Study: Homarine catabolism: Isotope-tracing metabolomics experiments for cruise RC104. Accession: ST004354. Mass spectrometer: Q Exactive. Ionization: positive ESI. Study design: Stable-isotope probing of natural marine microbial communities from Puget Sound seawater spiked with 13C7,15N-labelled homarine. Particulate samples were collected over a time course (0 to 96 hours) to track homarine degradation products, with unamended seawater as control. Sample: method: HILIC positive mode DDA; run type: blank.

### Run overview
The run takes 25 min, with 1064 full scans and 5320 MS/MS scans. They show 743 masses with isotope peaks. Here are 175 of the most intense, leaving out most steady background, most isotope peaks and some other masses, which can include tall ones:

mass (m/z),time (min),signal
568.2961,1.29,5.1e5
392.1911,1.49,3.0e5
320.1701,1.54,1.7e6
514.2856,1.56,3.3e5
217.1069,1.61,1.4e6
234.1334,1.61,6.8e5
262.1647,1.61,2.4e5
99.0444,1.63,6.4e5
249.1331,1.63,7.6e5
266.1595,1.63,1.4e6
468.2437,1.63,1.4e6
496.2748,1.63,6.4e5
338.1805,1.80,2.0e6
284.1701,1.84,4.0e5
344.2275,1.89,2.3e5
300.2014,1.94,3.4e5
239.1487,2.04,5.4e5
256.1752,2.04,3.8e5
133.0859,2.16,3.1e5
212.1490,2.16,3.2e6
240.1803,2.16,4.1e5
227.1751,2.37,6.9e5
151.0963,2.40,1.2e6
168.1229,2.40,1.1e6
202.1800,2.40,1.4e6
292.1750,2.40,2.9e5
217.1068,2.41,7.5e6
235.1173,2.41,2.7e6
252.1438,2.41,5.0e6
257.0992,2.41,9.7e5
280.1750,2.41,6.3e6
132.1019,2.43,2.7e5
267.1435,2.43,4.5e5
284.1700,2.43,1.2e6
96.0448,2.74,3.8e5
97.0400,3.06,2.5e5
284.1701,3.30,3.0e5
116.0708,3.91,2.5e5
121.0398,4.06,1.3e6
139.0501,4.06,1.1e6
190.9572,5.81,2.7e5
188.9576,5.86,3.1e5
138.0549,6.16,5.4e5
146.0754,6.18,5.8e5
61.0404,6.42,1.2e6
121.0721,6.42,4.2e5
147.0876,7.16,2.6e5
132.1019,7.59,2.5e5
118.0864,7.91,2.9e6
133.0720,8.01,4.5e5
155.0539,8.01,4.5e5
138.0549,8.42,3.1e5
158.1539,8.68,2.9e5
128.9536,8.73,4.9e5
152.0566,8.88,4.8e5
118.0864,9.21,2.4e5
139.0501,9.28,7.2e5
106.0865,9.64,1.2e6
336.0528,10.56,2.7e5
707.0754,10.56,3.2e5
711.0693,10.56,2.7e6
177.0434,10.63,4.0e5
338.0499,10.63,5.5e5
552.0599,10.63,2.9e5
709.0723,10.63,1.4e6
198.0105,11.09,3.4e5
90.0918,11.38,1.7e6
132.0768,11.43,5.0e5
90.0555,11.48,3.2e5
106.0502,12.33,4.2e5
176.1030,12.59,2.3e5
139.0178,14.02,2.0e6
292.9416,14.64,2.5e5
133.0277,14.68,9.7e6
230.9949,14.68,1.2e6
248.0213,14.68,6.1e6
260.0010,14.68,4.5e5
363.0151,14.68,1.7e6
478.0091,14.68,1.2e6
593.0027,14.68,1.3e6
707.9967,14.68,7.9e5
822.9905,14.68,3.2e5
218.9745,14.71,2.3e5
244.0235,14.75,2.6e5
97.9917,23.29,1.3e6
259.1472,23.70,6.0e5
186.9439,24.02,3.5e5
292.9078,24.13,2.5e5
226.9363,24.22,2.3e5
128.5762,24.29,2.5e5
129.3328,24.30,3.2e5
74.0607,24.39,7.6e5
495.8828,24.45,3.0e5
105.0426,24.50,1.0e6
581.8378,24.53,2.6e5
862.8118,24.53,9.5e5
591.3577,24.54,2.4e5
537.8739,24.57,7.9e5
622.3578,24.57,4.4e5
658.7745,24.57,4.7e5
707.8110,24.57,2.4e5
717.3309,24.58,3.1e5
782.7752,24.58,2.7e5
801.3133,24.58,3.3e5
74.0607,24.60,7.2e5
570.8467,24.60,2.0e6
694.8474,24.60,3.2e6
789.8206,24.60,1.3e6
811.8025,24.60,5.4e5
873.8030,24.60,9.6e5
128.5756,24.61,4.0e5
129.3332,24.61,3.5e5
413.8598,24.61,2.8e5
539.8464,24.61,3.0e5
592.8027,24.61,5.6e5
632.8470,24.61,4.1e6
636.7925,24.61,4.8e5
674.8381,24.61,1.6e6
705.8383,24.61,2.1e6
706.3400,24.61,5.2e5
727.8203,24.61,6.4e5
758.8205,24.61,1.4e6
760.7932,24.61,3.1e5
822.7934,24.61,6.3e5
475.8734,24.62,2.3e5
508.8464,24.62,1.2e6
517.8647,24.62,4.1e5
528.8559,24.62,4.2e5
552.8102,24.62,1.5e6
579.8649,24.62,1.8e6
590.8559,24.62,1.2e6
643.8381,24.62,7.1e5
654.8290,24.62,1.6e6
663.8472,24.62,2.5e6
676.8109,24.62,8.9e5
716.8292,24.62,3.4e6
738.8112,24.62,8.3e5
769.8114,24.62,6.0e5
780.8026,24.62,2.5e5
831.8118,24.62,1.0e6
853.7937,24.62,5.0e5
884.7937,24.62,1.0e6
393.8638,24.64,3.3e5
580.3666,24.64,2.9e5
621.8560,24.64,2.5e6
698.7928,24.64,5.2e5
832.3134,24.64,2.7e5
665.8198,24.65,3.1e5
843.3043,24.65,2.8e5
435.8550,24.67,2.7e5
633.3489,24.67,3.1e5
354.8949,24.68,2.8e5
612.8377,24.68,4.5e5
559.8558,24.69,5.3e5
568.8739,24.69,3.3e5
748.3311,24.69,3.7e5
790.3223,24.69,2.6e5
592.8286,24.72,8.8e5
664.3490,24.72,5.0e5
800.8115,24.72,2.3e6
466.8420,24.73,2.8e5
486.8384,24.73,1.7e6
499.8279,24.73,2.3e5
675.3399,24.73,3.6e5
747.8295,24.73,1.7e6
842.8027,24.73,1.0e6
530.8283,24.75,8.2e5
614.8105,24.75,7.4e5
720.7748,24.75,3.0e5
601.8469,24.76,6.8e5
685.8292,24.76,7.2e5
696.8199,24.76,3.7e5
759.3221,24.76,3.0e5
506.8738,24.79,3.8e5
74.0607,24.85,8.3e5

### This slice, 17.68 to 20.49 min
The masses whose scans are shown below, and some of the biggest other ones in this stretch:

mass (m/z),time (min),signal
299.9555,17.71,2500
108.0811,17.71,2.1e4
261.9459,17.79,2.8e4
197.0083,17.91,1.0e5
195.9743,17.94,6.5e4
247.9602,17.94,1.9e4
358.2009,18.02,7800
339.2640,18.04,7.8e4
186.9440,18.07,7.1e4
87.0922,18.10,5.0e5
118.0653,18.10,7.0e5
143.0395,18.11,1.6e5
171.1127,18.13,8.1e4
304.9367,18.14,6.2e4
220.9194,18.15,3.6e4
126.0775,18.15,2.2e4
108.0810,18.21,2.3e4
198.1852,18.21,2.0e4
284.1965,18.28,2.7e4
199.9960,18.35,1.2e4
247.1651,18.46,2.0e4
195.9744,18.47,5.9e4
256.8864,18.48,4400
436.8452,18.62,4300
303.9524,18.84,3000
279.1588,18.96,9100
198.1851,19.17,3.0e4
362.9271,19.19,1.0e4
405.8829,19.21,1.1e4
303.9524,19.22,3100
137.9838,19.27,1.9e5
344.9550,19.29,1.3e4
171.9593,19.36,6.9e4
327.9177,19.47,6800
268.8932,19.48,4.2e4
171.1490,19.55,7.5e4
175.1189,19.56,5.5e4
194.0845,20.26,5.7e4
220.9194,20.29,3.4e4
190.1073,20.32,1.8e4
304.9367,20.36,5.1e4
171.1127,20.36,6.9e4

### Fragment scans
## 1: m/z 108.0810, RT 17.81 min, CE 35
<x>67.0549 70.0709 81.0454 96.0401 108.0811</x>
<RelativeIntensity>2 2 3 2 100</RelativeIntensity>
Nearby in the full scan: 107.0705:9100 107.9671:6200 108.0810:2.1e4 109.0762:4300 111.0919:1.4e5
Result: Best ion formula, uncertain: C7H10N+. May be an in-source fragment.

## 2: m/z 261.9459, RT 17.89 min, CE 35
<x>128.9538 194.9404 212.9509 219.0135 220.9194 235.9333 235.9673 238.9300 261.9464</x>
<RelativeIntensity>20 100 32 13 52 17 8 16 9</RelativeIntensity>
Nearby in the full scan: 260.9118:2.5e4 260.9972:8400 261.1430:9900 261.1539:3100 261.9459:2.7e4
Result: Likely inorganic or metal-containing ion.

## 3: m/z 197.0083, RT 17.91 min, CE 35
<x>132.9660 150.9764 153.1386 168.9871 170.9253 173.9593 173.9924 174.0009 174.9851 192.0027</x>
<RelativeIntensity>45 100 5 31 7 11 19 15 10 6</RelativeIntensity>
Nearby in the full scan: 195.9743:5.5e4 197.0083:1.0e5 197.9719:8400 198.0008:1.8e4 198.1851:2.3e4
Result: Likely inorganic or metal-containing ion.

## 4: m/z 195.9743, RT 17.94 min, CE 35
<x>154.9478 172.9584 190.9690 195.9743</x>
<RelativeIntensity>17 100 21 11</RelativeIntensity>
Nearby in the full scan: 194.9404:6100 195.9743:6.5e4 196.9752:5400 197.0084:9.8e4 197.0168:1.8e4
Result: Likely inorganic or metal-containing ion.

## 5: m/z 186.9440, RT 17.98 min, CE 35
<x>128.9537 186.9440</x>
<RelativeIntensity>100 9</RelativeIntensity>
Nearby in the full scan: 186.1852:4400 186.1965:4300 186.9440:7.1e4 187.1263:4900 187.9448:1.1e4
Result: Likely inorganic or metal-containing ion.

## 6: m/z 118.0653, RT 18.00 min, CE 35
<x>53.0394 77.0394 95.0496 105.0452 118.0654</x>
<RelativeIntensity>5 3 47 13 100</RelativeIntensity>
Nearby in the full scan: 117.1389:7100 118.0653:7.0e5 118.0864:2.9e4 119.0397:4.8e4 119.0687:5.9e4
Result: Best ion formula, uncertain: C8H8N+.

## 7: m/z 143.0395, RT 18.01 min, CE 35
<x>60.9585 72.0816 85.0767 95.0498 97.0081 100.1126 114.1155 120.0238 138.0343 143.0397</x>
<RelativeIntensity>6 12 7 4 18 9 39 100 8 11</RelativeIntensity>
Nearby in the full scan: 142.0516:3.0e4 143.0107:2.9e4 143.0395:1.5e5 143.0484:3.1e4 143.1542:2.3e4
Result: No formula scored well. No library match.

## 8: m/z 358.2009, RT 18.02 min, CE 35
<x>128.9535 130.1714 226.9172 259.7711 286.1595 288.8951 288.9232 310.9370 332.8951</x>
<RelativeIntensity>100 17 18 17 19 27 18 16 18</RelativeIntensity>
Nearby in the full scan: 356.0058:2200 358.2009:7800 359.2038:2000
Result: Best ion formula, uncertain: C21H28NO4+. Much of the strong signal is not assigned to this ion.

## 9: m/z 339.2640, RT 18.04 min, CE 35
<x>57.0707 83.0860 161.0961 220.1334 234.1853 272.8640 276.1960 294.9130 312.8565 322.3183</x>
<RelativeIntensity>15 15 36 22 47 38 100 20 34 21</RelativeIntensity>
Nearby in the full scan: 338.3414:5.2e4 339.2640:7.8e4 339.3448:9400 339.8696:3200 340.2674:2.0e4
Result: By mass alone: 161.0961 C11H13O+, 83.0860 C6H11+. No formula scored well. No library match.

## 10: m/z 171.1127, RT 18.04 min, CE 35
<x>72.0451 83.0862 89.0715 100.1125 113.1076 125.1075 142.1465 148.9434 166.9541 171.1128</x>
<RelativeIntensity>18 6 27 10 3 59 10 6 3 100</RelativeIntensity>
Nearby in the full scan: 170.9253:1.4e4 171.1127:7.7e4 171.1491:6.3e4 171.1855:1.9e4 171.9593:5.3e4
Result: Ion C8H15N2O2+, likely [M+H]+ of C8H14N2O2; structure open. The spectrum may be mixed.
Ranked candidates for C8H14N2O2 [M+H]+:
  2-(2-cyanoethylamino)-3-methylbutanoic acid, CC(C)C(NCCC#N)C(=O)O: 8%
  CC1=NCCCCC(C(=O)O)N1: 6%
  CC1=NC(C(=O)O)CC(C)(C)N1 (in silico): 3%
  something else: 83%
Peak assignments:
  72.0451 = C3H6NO+
  83.0862 = C6H11+
  89.0715 = C3H9N2O+
  100.1125 = C6H14N+
  113.1076 = C6H13N2+
  125.1075 = C7H13N2+
  171.1128 = C8H15N2O2+ (precursor)

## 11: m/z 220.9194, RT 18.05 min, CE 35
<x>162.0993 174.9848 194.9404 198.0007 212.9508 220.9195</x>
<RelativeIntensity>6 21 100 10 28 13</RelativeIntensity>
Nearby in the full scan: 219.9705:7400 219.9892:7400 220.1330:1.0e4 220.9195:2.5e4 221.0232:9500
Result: Likely inorganic or metal-containing ion. The spectrum may be mixed.

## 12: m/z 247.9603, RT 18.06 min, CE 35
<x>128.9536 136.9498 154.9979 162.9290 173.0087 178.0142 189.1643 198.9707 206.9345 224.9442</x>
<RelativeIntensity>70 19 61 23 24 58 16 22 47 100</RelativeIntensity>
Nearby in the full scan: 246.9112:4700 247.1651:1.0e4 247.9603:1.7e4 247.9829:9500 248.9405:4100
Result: Likely inorganic or metal-containing ion.

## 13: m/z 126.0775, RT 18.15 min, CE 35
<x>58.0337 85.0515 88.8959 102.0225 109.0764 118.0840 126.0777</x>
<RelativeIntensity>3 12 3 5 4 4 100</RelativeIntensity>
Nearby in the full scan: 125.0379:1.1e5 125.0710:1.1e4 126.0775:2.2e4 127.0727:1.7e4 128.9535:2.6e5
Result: Best ion formula, uncertain: C4H8N5+.

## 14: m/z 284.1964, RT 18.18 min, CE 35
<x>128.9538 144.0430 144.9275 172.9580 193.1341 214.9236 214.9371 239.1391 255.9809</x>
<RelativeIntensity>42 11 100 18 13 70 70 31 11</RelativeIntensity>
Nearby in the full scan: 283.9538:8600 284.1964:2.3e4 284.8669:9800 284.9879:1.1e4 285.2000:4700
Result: Likely inorganic or metal-containing ion. This scan alone may not settle the call.

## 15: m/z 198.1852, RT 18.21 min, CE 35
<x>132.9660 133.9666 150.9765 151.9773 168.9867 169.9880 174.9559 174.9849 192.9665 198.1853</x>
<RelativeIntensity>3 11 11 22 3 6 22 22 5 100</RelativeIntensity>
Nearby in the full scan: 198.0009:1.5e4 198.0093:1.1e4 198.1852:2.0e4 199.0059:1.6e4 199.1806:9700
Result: Likely inorganic or metal-containing ion. The spectrum may be mixed.

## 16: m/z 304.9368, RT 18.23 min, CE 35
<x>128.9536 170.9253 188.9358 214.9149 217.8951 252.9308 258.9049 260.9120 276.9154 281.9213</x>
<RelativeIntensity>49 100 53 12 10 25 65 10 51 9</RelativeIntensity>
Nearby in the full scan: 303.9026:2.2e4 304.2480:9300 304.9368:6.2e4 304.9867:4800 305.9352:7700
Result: Likely inorganic or metal-containing ion.

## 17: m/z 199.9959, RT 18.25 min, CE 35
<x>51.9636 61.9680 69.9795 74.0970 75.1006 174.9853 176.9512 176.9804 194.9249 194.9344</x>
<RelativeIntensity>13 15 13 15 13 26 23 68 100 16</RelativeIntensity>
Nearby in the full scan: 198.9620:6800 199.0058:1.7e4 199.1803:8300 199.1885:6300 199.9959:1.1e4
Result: Likely inorganic or metal-containing ion.

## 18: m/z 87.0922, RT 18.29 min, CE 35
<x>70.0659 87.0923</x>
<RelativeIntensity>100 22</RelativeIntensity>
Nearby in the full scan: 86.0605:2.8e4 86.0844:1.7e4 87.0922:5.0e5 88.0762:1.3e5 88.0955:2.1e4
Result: Ion C4H11N2+, likely [M+H]+ of C4H10N2; structure open.
Ranked candidates for C4H10N2 [M+H]+:
  2-methylprop-1-ene-1,1-diamine, CC(C)=C(N)N: 11%
  1-imino-2-methylpropan-2-amine, CC(C)(N)C=N: 4%
  but-3-ene-1,1-diamine, C=CCC(N)N: 4%
  2-(methylideneamino)propan-2-amine, C=NC(C)(C)N: 4%
  pyrrolidin-3-amine, NC1CCNC1: 3%
  something else: 74%
Peak assignments:
  70.0659 = C4H8N+
  87.0923 = C4H11N2+ (precursor)

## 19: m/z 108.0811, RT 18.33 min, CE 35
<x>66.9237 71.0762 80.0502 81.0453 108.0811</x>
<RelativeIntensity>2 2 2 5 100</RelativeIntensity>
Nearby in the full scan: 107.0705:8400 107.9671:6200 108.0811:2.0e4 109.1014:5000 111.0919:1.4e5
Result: Best ion formula, uncertain: C7H10N+. May be an in-source fragment.

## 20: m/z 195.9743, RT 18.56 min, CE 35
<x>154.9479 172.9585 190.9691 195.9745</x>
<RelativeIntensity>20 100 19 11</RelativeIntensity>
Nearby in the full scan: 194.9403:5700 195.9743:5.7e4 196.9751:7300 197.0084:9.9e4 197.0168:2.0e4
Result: Likely inorganic or metal-containing ion.

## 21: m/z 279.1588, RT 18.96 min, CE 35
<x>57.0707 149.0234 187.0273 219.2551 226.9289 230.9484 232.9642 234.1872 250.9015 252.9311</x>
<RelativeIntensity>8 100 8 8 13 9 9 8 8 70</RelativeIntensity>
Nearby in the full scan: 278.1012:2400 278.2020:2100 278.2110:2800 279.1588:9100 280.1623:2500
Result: Ion C16H23O4+, likely [M+H]+ of C16H22O4; structure open. Class: Benzene and substituted derivatives.
Peak assignments:
  57.0707 = C4H9+
  149.0234 = C8H5O3+

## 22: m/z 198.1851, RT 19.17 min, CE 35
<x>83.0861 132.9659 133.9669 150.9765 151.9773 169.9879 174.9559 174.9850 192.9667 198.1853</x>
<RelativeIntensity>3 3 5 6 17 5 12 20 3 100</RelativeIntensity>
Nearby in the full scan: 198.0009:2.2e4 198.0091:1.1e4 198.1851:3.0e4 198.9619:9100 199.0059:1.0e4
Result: Likely inorganic or metal-containing ion. The spectrum may be mixed.

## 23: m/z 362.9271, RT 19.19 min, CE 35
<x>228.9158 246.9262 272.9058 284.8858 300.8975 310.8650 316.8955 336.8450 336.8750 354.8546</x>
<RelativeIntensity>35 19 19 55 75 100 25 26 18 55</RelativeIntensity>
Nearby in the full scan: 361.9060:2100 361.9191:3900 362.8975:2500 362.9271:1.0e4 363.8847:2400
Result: Likely salt cluster ion.

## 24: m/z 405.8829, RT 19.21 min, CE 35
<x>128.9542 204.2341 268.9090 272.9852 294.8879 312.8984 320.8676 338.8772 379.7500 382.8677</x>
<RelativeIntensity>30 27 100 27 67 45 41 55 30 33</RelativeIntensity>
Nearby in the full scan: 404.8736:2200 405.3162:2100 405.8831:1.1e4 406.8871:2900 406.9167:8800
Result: Likely inorganic or metal-containing ion.

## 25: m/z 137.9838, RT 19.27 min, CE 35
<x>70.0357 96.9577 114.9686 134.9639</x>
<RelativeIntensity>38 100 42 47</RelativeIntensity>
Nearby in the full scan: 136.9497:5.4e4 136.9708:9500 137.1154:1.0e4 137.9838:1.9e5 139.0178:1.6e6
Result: Likely inorganic or metal-containing ion.

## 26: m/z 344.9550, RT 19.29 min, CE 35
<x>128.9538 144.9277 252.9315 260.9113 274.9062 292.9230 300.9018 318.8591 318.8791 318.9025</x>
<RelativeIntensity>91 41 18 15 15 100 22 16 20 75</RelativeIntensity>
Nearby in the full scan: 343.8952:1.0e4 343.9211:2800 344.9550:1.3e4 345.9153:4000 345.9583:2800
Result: Likely inorganic or metal-containing ion.

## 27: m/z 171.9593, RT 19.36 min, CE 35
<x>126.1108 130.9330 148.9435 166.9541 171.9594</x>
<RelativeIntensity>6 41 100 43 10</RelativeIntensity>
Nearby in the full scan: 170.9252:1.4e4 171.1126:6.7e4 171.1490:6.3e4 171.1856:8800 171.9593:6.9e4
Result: Likely inorganic or metal-containing ion.

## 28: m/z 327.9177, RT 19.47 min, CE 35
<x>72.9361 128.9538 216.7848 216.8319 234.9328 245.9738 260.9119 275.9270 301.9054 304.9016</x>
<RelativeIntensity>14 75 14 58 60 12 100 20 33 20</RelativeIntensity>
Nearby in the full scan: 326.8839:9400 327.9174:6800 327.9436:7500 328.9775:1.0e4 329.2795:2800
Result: Likely inorganic or metal-containing ion. The spectrum may be mixed.

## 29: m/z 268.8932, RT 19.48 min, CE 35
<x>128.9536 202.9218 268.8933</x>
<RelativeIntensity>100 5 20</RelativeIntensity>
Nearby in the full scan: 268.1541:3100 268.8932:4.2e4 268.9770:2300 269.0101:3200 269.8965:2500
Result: Likely inorganic or metal-containing ion.

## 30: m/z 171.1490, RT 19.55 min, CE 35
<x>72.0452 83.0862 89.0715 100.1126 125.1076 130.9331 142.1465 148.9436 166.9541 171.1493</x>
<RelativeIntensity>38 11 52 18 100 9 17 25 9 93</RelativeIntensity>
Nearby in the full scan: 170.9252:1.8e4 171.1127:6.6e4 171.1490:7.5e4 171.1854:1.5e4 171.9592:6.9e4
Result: Ion C9H19N2O+, likely [M+H]+ of C9H18N2O; structure open.
Ranked candidates for C9H18N2O [M+H]+:
  3-Cyclohexyl-1,1-dimethylurea, CN(C)C(=O)NC1CCCCC1: 16%
  something else: 84%
Peak assignments:
  72.0452 = C3H6NO+
  83.0862 = C6H11+
  89.0715 = C3H9N2O+
  100.1126 = C6H14N+
  125.1076 = C7H13N2+
  171.1493 = C9H19N2O+ (precursor)

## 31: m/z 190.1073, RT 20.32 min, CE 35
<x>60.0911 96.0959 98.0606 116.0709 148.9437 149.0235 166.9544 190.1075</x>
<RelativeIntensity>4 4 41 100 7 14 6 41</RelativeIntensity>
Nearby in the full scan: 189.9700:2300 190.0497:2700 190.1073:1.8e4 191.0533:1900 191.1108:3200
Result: Best ion formula, uncertain: C8H16NO4+. This spectrum alone may not be enough to confirm it.
Peak assignments:
  98.0606 = C5H8NO+
  116.0709 = C5H10NO2+
  190.1075 = C8H16NO4+ (precursor)

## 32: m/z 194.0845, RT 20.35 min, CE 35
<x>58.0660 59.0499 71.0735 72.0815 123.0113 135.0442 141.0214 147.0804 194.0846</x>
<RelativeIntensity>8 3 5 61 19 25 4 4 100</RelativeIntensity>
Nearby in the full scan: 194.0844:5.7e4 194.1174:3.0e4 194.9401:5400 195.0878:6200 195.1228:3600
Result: Best ion formula, uncertain: C7H16NO3S+.
Peak assignments:
  58.0660 = C3H8N+
  59.0499 = C3H7O+
  72.0815 = C4H10N+
  123.0113 = C3H7O3S+
  194.0846 = C7H16NO3S+ (precursor)

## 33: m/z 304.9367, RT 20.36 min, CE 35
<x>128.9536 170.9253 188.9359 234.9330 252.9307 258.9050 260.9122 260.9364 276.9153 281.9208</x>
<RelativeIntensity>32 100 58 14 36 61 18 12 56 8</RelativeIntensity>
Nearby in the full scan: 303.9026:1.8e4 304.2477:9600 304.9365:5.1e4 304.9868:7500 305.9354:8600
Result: Likely inorganic or metal-containing ion.

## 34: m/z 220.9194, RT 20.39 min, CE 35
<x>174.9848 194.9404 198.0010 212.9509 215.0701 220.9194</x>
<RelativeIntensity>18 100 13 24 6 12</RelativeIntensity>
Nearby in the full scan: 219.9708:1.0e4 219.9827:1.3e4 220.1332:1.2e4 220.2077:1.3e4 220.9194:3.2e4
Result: Likely inorganic or metal-containing ion.

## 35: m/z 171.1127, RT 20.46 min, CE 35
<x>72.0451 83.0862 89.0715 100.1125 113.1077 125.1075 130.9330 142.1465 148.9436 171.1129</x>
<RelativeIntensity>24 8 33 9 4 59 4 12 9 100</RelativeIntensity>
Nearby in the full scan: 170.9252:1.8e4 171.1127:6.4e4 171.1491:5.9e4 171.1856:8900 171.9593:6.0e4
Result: Ion C8H15N2O2+, likely [M+H]+ of C8H14N2O2; structure open. Class: Carboxylic acids and derivatives. The spectrum may be mixed.
Peak assignments:
  72.0451 = C3H6NO+
  83.0862 = C6H11+
  89.0715 = C3H9N2O+
  100.1125 = C6H14N+
  113.1077 = C6H13N2+
  125.1075 = C7H13N2+
  171.1129 = C8H15N2O2+ (precursor)

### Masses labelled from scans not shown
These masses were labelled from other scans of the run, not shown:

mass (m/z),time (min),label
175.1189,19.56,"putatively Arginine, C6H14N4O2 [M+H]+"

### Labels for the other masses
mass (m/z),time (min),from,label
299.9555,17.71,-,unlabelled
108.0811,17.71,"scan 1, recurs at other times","tentatively C7H10N+ (perhaps background, or a peak's tail)"
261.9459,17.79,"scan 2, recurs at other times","probably an inorganic or metal-containing ion (perhaps background, or a peak's tail)"
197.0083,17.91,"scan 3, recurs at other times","probably an inorganic or metal-containing ion (perhaps background, or a peak's tail)"
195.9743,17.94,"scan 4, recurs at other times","probably an inorganic or metal-containing ion (perhaps background, or a peak's tail)"
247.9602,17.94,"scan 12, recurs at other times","probably an inorganic or metal-containing ion (perhaps background, or a peak's tail)"
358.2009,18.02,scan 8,tentatively C21H28NO4+ (the spectrum may be mixed)
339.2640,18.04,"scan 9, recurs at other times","unlabelled (perhaps background, or a peak's tail)"
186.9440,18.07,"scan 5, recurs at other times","probably an inorganic or metal-containing ion (perhaps background, or a peak's tail)"
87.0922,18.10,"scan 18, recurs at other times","probably C4H10N2 [M+H]+ (perhaps background, or a peak's tail)"
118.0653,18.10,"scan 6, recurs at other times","tentatively C8H8N+ (perhaps background, or a peak's tail)"
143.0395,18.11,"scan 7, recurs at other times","unlabelled (perhaps background, or a peak's tail)"
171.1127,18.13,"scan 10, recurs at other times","probably C8H14N2O2 [M+H]+ (the spectrum may be mixed) (perhaps background, or a peak's tail)"
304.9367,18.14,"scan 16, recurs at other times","probably an inorganic or metal-containing ion (perhaps background, or a peak's tail)"
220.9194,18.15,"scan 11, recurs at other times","probably an inorganic or metal-containing ion (perhaps background, or a peak's tail)"
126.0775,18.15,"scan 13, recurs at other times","tentatively C4H8N5+ (perhaps background, or a peak's tail)"
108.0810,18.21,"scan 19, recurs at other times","tentatively C7H10N+ (perhaps background, or a peak's tail)"
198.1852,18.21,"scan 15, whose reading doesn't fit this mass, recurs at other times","unlabelled (perhaps background, or a peak's tail)"
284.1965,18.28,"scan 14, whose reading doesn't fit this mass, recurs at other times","unlabelled (perhaps background, or a peak's tail)"
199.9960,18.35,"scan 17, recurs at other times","probably an inorganic or metal-containing ion (perhaps background, or a peak's tail)"
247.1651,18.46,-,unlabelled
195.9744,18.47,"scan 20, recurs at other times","probably an inorganic or metal-containing ion (perhaps background, or a peak's tail)"
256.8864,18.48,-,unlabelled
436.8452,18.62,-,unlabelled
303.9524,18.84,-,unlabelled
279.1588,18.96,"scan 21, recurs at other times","probably C16H22O4 [M+H]+ (perhaps background, or a peak's tail)"
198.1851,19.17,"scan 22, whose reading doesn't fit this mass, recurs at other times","unlabelled (perhaps background, or a peak's tail)"
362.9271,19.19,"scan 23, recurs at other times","probably a salt cluster ion (perhaps background, or a peak's tail)"
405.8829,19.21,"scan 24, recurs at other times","probably an inorganic or metal-containing ion (perhaps background, or a peak's tail)"
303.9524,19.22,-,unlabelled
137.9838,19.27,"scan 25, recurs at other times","probably an inorganic or metal-containing ion (perhaps background, or a peak's tail)"
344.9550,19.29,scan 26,probably an inorganic or metal-containing ion
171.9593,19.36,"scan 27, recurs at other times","probably an inorganic or metal-containing ion (perhaps background, or a peak's tail)"
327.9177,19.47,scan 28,probably an inorganic or metal-containing ion
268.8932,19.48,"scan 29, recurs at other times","probably an inorganic or metal-containing ion (perhaps background, or a peak's tail)"
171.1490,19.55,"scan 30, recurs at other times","probably C9H18N2O [M+H]+ (perhaps background, or a peak's tail)"
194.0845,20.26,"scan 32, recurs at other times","tentatively C7H16NO3S+ (perhaps background, or a peak's tail)"
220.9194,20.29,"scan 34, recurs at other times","probably an inorganic or metal-containing ion (perhaps background, or a peak's tail)"
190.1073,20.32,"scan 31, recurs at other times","tentatively C8H16NO4+ (perhaps background, or a peak's tail)"
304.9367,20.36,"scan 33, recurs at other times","probably an inorganic or metal-containing ion (perhaps background, or a peak's tail)"
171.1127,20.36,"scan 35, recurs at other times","probably C8H14N2O2 [M+H]+ (the spectrum may be mixed) (perhaps background, or a peak's tail)"